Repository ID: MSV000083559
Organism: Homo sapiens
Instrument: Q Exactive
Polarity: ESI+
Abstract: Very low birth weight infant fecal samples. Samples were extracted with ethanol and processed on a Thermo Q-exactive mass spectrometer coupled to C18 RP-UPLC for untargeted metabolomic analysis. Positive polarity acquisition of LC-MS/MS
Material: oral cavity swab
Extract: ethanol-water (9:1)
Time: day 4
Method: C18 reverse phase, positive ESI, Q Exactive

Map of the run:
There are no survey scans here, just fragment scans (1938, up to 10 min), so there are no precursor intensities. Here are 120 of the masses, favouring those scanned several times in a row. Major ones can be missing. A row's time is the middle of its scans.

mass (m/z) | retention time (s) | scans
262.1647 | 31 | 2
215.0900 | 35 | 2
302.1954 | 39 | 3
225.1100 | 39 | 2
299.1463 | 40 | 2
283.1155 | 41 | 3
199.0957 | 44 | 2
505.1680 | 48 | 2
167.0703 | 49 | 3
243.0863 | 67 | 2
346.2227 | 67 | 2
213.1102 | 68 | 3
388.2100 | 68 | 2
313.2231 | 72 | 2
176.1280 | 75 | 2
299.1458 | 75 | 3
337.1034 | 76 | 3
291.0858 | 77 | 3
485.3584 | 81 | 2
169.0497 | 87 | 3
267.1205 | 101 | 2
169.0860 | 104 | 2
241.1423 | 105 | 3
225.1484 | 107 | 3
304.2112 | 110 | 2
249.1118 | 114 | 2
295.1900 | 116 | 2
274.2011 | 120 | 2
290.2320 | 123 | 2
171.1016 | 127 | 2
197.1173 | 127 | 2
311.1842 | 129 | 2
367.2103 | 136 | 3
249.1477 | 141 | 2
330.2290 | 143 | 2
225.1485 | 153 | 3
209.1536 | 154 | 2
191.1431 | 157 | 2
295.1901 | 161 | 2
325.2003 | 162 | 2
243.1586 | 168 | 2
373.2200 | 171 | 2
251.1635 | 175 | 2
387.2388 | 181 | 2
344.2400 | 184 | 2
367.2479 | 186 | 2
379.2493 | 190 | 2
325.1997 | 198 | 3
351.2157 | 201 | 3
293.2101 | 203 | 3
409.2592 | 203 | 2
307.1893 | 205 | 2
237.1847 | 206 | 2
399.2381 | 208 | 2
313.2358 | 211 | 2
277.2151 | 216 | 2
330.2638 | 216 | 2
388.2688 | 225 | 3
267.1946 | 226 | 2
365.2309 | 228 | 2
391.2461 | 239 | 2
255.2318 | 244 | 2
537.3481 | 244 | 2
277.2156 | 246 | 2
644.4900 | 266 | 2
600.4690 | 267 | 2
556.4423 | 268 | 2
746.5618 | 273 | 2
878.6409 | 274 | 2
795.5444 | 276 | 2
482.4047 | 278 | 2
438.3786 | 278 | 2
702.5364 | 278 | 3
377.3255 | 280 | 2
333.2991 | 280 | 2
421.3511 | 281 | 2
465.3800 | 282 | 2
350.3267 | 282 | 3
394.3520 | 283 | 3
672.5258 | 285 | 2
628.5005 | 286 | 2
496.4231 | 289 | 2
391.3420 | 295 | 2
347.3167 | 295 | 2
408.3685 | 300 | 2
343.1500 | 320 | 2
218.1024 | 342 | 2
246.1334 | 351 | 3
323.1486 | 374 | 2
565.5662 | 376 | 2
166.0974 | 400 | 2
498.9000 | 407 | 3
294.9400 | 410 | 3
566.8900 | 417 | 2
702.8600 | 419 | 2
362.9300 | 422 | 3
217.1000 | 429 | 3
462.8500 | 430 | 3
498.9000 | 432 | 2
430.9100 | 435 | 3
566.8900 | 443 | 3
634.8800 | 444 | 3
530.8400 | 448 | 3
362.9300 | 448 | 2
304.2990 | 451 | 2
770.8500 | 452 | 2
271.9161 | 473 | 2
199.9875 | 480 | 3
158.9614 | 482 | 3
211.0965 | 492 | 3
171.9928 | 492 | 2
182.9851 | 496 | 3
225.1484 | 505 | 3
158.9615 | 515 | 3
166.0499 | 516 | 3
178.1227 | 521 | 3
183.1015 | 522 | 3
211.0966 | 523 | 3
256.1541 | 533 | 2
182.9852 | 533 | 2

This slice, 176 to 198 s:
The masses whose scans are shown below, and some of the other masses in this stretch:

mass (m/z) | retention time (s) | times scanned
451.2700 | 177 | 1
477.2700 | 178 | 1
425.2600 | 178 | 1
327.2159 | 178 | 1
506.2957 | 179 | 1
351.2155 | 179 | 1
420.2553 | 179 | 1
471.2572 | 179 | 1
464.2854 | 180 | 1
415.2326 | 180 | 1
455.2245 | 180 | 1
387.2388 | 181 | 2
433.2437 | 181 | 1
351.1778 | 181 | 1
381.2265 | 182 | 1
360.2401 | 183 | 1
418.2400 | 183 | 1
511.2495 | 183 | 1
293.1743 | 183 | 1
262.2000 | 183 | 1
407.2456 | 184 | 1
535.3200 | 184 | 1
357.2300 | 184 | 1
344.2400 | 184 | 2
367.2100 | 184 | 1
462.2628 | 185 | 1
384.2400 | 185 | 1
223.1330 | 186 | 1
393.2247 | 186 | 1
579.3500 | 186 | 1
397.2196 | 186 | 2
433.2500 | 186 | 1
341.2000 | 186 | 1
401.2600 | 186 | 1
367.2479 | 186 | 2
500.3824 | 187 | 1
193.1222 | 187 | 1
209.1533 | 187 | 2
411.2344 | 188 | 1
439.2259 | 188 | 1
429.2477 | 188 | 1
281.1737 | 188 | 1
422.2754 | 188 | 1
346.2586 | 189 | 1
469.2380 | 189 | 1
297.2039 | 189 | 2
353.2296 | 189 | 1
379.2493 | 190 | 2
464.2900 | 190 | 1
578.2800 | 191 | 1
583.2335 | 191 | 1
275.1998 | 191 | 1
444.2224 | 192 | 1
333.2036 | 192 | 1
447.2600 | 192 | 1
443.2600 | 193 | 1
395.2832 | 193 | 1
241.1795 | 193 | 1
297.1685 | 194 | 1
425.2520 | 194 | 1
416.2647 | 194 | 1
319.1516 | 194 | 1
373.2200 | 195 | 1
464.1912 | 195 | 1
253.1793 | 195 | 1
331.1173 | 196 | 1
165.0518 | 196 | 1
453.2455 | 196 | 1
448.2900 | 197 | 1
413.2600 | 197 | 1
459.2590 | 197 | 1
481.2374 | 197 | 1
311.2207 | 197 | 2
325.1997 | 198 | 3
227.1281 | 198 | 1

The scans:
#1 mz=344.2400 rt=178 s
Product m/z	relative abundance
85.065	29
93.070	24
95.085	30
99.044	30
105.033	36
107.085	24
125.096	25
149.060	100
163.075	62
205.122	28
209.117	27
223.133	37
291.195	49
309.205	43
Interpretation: Likely formula C18H30O5 ([M+NH4]+, ion C18H34NO5+). A better scan would help confirm this.

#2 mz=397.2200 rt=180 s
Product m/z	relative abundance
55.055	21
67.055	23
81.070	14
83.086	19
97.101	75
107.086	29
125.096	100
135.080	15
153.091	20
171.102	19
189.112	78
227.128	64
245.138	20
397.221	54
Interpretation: Ion formula probably C19H34NaO7+. This spectrum alone may not be enough to confirm it.

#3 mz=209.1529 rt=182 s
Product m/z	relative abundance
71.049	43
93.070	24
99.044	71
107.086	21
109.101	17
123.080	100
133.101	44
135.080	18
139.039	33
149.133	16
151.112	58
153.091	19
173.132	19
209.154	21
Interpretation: Assigned ions: 151.112 C10H15O+, 99.044 C5H7O2+. Likely formula C13H20O2 ([M+H]+, ion C13H21O2+).
Possible structures for C13H20O2 [M+H]+ (probability): CC(=O)C=CC12OC1(C)CCCC2(C)C: 0.11 | 3,5,5-trimethyl-4-(3-oxobutyl)cyclohex-2-en-1-one, CC(=O)CCC1C(C)=CC(=O)CC1(C)C: 0.09 | not listed: 0.80

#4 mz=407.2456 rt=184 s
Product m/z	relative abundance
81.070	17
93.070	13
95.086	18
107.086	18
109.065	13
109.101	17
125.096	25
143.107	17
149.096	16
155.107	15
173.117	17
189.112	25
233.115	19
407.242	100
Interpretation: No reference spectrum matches. No formula scored well. Fragments with one fitting formula: 109.101 C8H13+, 107.086 C8H11+, 95.086 C7H11+, 93.070 C7H9+, 81.070 C6H9+.

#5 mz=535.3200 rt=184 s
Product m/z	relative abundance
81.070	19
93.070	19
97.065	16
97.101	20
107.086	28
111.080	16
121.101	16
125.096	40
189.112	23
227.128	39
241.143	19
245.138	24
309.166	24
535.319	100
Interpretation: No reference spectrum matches. No formula scored well. Fragments with one fitting formula: 107.086 C8H11+, 97.101 C7H13+, 93.070 C7H9+, 81.070 C6H9+.

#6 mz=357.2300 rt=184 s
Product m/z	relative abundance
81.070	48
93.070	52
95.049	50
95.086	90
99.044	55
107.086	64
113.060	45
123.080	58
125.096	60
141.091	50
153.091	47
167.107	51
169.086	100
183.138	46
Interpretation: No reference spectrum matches. No formula scored well. Fragments with one fitting formula: 107.086 C8H11+, 95.086 C7H11+, 93.070 C7H9+, 81.070 C6H9+.

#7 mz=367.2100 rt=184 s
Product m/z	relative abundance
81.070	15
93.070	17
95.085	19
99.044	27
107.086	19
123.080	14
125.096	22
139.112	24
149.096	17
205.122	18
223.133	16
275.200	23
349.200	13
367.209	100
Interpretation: Assigned product ions: 275.200 C18H27O2+, 139.112 C9H15O+, 99.044 C5H7O2+. Ion formula probably C20H31O6+.

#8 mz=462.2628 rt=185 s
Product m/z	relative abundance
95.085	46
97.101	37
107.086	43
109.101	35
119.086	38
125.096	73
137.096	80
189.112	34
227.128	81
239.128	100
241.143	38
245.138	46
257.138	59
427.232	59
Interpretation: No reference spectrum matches. No formula scored well. Fragments with one fitting formula: 119.086 C9H11+, 109.101 C8H13+, 107.086 C8H11+, 97.101 C7H13+, 95.085 C7H11+.

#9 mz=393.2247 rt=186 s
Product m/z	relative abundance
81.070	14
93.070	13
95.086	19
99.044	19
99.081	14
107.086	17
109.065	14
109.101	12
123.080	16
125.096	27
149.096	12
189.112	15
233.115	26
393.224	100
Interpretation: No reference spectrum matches. No formula scored well. Fragments with one fitting formula: 109.101 C8H13+, 107.086 C8H11+, 95.086 C7H11+, 93.070 C7H9+, 81.070 C6H9+.

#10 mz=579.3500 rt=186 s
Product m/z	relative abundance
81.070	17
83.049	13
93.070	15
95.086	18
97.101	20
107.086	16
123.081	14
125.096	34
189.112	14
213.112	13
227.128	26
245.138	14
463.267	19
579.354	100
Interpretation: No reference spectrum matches. No formula scored well. Fragments with one fitting formula: 107.086 C8H11+, 97.101 C7H13+, 95.086 C7H11+, 93.070 C7H9+, 81.070 C6H9+.

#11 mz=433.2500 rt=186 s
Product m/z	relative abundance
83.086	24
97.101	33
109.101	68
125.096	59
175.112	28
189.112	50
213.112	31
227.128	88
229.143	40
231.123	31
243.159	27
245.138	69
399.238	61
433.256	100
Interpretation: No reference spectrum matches. No formula scored well. Fragments with one fitting formula: 109.101 C8H13+, 97.101 C7H13+, 83.086 C6H11+.

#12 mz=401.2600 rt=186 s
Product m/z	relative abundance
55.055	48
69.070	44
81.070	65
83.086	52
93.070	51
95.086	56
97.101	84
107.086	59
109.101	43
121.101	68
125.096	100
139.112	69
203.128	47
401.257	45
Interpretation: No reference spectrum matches. No formula scored well. Fragments with one fitting formula: 107.086 C8H11+, 97.101 C7H13+, 95.086 C7H11+, 83.086 C6H11+, 81.070 C6H9+.

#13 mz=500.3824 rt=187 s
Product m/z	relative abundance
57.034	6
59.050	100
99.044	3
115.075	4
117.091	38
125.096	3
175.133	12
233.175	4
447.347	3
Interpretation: [M+NH4]+ of C24H50O9, probably PPG (8), CC(O)COC(C)COC(C)COC(C)COC(C)COC(C)COC(C)COC(C)CO. Likely class: Organooxygen compounds.
Possible structures for C24H50O9 [M+NH4]+ (probability): PPG (8), CC(O)COC(C)COC(C)COC(C)COC(C)COC(C)COC(C)COC(C)CO: 0.70 | CC(O)COC(C)COC(C)COC(C)COCC(C)OCC(C)OCC(C)OCC(C)O: 0.06 | not listed: 0.24

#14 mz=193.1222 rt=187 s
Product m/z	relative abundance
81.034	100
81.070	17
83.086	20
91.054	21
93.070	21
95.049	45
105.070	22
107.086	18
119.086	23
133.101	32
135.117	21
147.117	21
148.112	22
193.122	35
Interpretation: The ion is C12H17O2+.

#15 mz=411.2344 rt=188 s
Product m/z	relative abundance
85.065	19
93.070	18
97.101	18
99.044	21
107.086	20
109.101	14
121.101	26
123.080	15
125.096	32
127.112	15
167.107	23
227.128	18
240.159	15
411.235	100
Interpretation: Ion formula probably C22H35O7+. A better scan would help confirm this.

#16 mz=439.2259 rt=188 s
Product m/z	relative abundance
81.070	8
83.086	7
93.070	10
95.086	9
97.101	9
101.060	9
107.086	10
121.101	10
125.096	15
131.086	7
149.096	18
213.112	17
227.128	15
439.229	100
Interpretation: Ion formula probably C21H36NaO8+. A better scan would help confirm this.

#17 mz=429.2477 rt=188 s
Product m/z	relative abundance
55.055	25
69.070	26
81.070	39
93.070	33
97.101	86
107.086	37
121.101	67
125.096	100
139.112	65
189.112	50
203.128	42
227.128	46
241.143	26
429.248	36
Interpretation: The ion is C22H37O8+.

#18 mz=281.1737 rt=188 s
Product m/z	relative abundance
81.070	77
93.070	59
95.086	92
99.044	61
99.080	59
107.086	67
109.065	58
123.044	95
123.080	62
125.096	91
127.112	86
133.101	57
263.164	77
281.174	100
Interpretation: Fragment formulas: 127.112 C8H15O+, 123.044 C7H7O2+, 95.086 C7H11+. The ion is C16H25O4+.

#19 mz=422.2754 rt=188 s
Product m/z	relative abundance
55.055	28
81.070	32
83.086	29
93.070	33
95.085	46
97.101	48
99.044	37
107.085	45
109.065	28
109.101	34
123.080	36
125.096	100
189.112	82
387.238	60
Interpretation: Assigned ions: 387.238 C20H35O7+, 189.112 C9H17O4+, 107.085 C8H11+, 99.044 C5H7O2+, 97.101 C7H13+, 95.085 C7H11+. Likely formula C20H36O8 ([M+NH4]+, ion C20H40NO8+).

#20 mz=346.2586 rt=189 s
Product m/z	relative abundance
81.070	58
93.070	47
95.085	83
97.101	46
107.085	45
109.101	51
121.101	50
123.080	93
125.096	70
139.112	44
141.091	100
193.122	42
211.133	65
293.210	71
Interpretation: Likely formula C18H32O5 ([M+NH4]+, ion C18H36NO5+).

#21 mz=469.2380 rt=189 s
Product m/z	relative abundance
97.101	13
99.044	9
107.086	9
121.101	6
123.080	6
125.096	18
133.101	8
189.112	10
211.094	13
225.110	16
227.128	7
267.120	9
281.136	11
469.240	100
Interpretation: Assigned ions: 281.136 C13H22NaO5+, 225.110 C10H18NaO4+, 211.094 C9H16NaO4+, 97.101 C7H13+. Ion formula probably C22H38NaO9+.

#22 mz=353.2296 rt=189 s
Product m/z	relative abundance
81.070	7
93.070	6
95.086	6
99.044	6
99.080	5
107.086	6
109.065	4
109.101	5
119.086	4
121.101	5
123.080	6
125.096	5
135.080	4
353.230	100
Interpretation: The ion is C20H33O5+.

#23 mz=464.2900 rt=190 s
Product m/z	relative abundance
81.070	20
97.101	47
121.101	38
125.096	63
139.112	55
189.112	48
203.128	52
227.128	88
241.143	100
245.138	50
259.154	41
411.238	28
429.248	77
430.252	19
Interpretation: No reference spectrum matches. No formula scored well. Fragments with one fitting formula: 97.101 C7H13+, 81.070 C6H9+.

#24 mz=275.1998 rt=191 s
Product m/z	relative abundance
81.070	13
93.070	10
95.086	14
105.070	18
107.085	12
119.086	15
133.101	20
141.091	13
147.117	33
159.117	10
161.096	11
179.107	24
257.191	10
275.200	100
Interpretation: The ion is C18H27O2+. Likely class: Fatty Acyls.

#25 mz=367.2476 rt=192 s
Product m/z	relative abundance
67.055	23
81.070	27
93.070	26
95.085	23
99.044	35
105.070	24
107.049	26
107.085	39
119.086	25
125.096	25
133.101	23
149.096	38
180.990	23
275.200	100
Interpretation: The ion is C21H35O5+.

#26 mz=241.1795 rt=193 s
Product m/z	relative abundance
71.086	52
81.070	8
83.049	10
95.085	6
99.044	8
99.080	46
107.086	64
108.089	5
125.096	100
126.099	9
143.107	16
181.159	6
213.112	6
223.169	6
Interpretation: Likely formula C14H24O3 ([M+H]+, ion C14H25O3+).

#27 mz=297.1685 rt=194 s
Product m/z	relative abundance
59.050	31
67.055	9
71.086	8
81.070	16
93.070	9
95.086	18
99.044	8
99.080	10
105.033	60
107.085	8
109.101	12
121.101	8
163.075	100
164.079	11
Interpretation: Likely formula C16H24O5 ([M+H]+, ion C16H25O5+). Likely class: Benzene and substituted derivatives.
Possible structures for C16H24O5 [M+H]+ (probability): CC(CO)OCC(C)OCC(C)OC(=O)c1ccccc1: 0.19 | 2-[2-(2-hydroxypropoxy)propoxy]propyl benzoate, CC(O)COC(C)COC(C)COC(=O)c1ccccc1: 0.05 | not listed: 0.76

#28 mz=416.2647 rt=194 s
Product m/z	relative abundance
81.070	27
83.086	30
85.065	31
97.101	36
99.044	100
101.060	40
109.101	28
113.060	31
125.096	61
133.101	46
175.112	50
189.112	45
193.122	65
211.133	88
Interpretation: Likely formula C21H34O7 ([M+NH4]+, ion C21H38NO7+).

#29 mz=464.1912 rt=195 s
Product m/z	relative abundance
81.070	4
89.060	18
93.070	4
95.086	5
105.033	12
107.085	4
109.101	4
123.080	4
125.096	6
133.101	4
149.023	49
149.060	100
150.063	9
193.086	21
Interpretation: Likely formula C23H26O9 ([M+NH4]+, ion C23H30NO9+). Likely class: Benzene and substituted derivatives.
Possible structures for C23H26O9 [M+NH4]+ (probability): O=C(OCCOCCOC(=O)c1ccccc1C(=O)OCCOCCO)c1ccccc1 (in silico): 0.23 | not listed: 0.77

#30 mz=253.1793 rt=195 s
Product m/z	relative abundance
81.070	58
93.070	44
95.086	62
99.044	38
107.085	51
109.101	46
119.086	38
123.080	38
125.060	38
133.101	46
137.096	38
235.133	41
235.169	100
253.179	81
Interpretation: The ion is C15H25O3+.

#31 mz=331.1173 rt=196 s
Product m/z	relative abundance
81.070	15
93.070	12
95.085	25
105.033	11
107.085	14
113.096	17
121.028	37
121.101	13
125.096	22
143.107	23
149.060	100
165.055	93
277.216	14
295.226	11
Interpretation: Peaks explained: 165.055 C9H9O3+, 149.060 C9H9O2+, 121.028 C7H5O2+, 113.096 C7H13O+, 95.085 C7H11+, 81.070 C6H9+. Likely formula C18H18O6 ([M+H]+, ion C18H19O6+). Likely class: Benzene and substituted derivatives.
Possible structures for C18H18O6 [M+H]+ (probability): O=C(OCCOCCOC(=O)c1ccc(O)cc1)c1ccccc1 (in silico): 0.15 | O=C(OCCOCCOC(=O)c1ccccc1O)c1ccccc1 (in silico): 0.03 | not listed: 0.82

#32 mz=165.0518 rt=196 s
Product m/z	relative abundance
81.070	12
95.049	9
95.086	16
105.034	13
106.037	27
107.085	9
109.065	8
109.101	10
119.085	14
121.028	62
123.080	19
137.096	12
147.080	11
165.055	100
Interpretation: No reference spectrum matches. No formula scored well. Fragments with one fitting formula: 81.070 C6H9+.

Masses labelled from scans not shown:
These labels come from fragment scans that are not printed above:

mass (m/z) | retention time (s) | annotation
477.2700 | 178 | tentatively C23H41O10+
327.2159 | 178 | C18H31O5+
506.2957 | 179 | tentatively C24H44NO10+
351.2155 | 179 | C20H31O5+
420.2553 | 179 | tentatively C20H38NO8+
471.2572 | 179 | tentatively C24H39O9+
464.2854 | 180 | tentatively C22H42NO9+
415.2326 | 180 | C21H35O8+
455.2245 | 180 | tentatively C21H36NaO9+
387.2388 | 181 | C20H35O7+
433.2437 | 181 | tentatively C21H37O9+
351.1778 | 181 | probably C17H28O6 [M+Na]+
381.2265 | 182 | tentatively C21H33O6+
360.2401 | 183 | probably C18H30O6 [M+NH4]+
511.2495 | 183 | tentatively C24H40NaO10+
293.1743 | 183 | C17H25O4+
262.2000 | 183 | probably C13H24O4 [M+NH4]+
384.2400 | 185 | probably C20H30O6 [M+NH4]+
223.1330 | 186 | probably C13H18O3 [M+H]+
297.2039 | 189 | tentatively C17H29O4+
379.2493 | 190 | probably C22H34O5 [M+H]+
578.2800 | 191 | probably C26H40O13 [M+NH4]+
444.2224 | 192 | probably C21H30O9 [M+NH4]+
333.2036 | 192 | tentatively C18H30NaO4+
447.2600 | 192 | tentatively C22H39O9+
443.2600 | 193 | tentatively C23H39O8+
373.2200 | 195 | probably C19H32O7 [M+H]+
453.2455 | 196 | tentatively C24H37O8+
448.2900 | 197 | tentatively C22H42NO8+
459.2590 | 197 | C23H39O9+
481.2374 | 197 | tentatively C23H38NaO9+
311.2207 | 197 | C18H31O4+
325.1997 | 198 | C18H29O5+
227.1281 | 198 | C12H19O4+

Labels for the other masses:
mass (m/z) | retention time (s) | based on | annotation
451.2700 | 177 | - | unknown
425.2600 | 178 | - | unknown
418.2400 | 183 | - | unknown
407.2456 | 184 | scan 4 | unknown
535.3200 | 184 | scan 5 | unknown
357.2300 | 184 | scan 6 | unknown
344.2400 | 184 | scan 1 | probably C18H30O5 [M+NH4]+
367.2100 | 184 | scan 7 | tentatively C20H31O6+
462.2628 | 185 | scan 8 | unknown
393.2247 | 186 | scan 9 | unknown
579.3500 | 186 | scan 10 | unknown
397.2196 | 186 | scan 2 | tentatively C19H34NaO7+
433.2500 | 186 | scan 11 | unknown
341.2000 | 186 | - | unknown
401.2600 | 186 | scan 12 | unknown
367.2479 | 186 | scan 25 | C21H35O5+
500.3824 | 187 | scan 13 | likely PPG (8), C24H50O9 [M+NH4]+, usually a lab contaminant
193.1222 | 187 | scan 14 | C12H17O2+
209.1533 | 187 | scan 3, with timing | probably [M+H-2H2O]+ of the molecule that gives 262.2000 (C13H24O4)
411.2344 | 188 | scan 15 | tentatively C22H35O7+
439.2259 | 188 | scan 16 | tentatively C21H36NaO8+
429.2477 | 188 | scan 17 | C22H37O8+
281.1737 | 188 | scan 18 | C16H25O4+
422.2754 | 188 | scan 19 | probably C20H36O8 [M+NH4]+
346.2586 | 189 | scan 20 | probably C18H32O5 [M+NH4]+
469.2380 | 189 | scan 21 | tentatively C22H38NaO9+
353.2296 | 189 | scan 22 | C20H33O5+
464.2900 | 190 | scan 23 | unknown
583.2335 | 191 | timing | probably [M+Na]+ of the molecule that gives 578.2800 (C26H40O13)
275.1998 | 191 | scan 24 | C18H27O2+
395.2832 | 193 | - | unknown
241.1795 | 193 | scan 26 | probably C14H24O3 [M+H]+
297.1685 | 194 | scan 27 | probably C16H24O5 [M+H]+
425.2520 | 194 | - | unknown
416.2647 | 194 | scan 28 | probably C21H34O7 [M+NH4]+
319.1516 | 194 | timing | probably [M+Na]+ of the molecule that gives 297.1685 (C16H24O5)
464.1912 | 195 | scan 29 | probably C23H26O9 [M+NH4]+
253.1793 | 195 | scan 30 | C15H25O3+
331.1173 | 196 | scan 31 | probably C18H18O6 [M+H]+
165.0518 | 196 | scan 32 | unknown
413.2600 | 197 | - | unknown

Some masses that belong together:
- At 183 s, 2 masses probably come from one molecule, C13H24O4: 262.2000 [M+NH4]+ and 209.1533 [M+H-2H2O]+.
- At 191 s, 2 masses probably come from one molecule, C26H40O13: 578.2800 [M+NH4]+ and 583.2335 [M+Na]+.
- At 194 s, 2 masses probably come from one molecule, C16H24O5: 297.1685 [M+H]+ and 319.1516 [M+Na]+.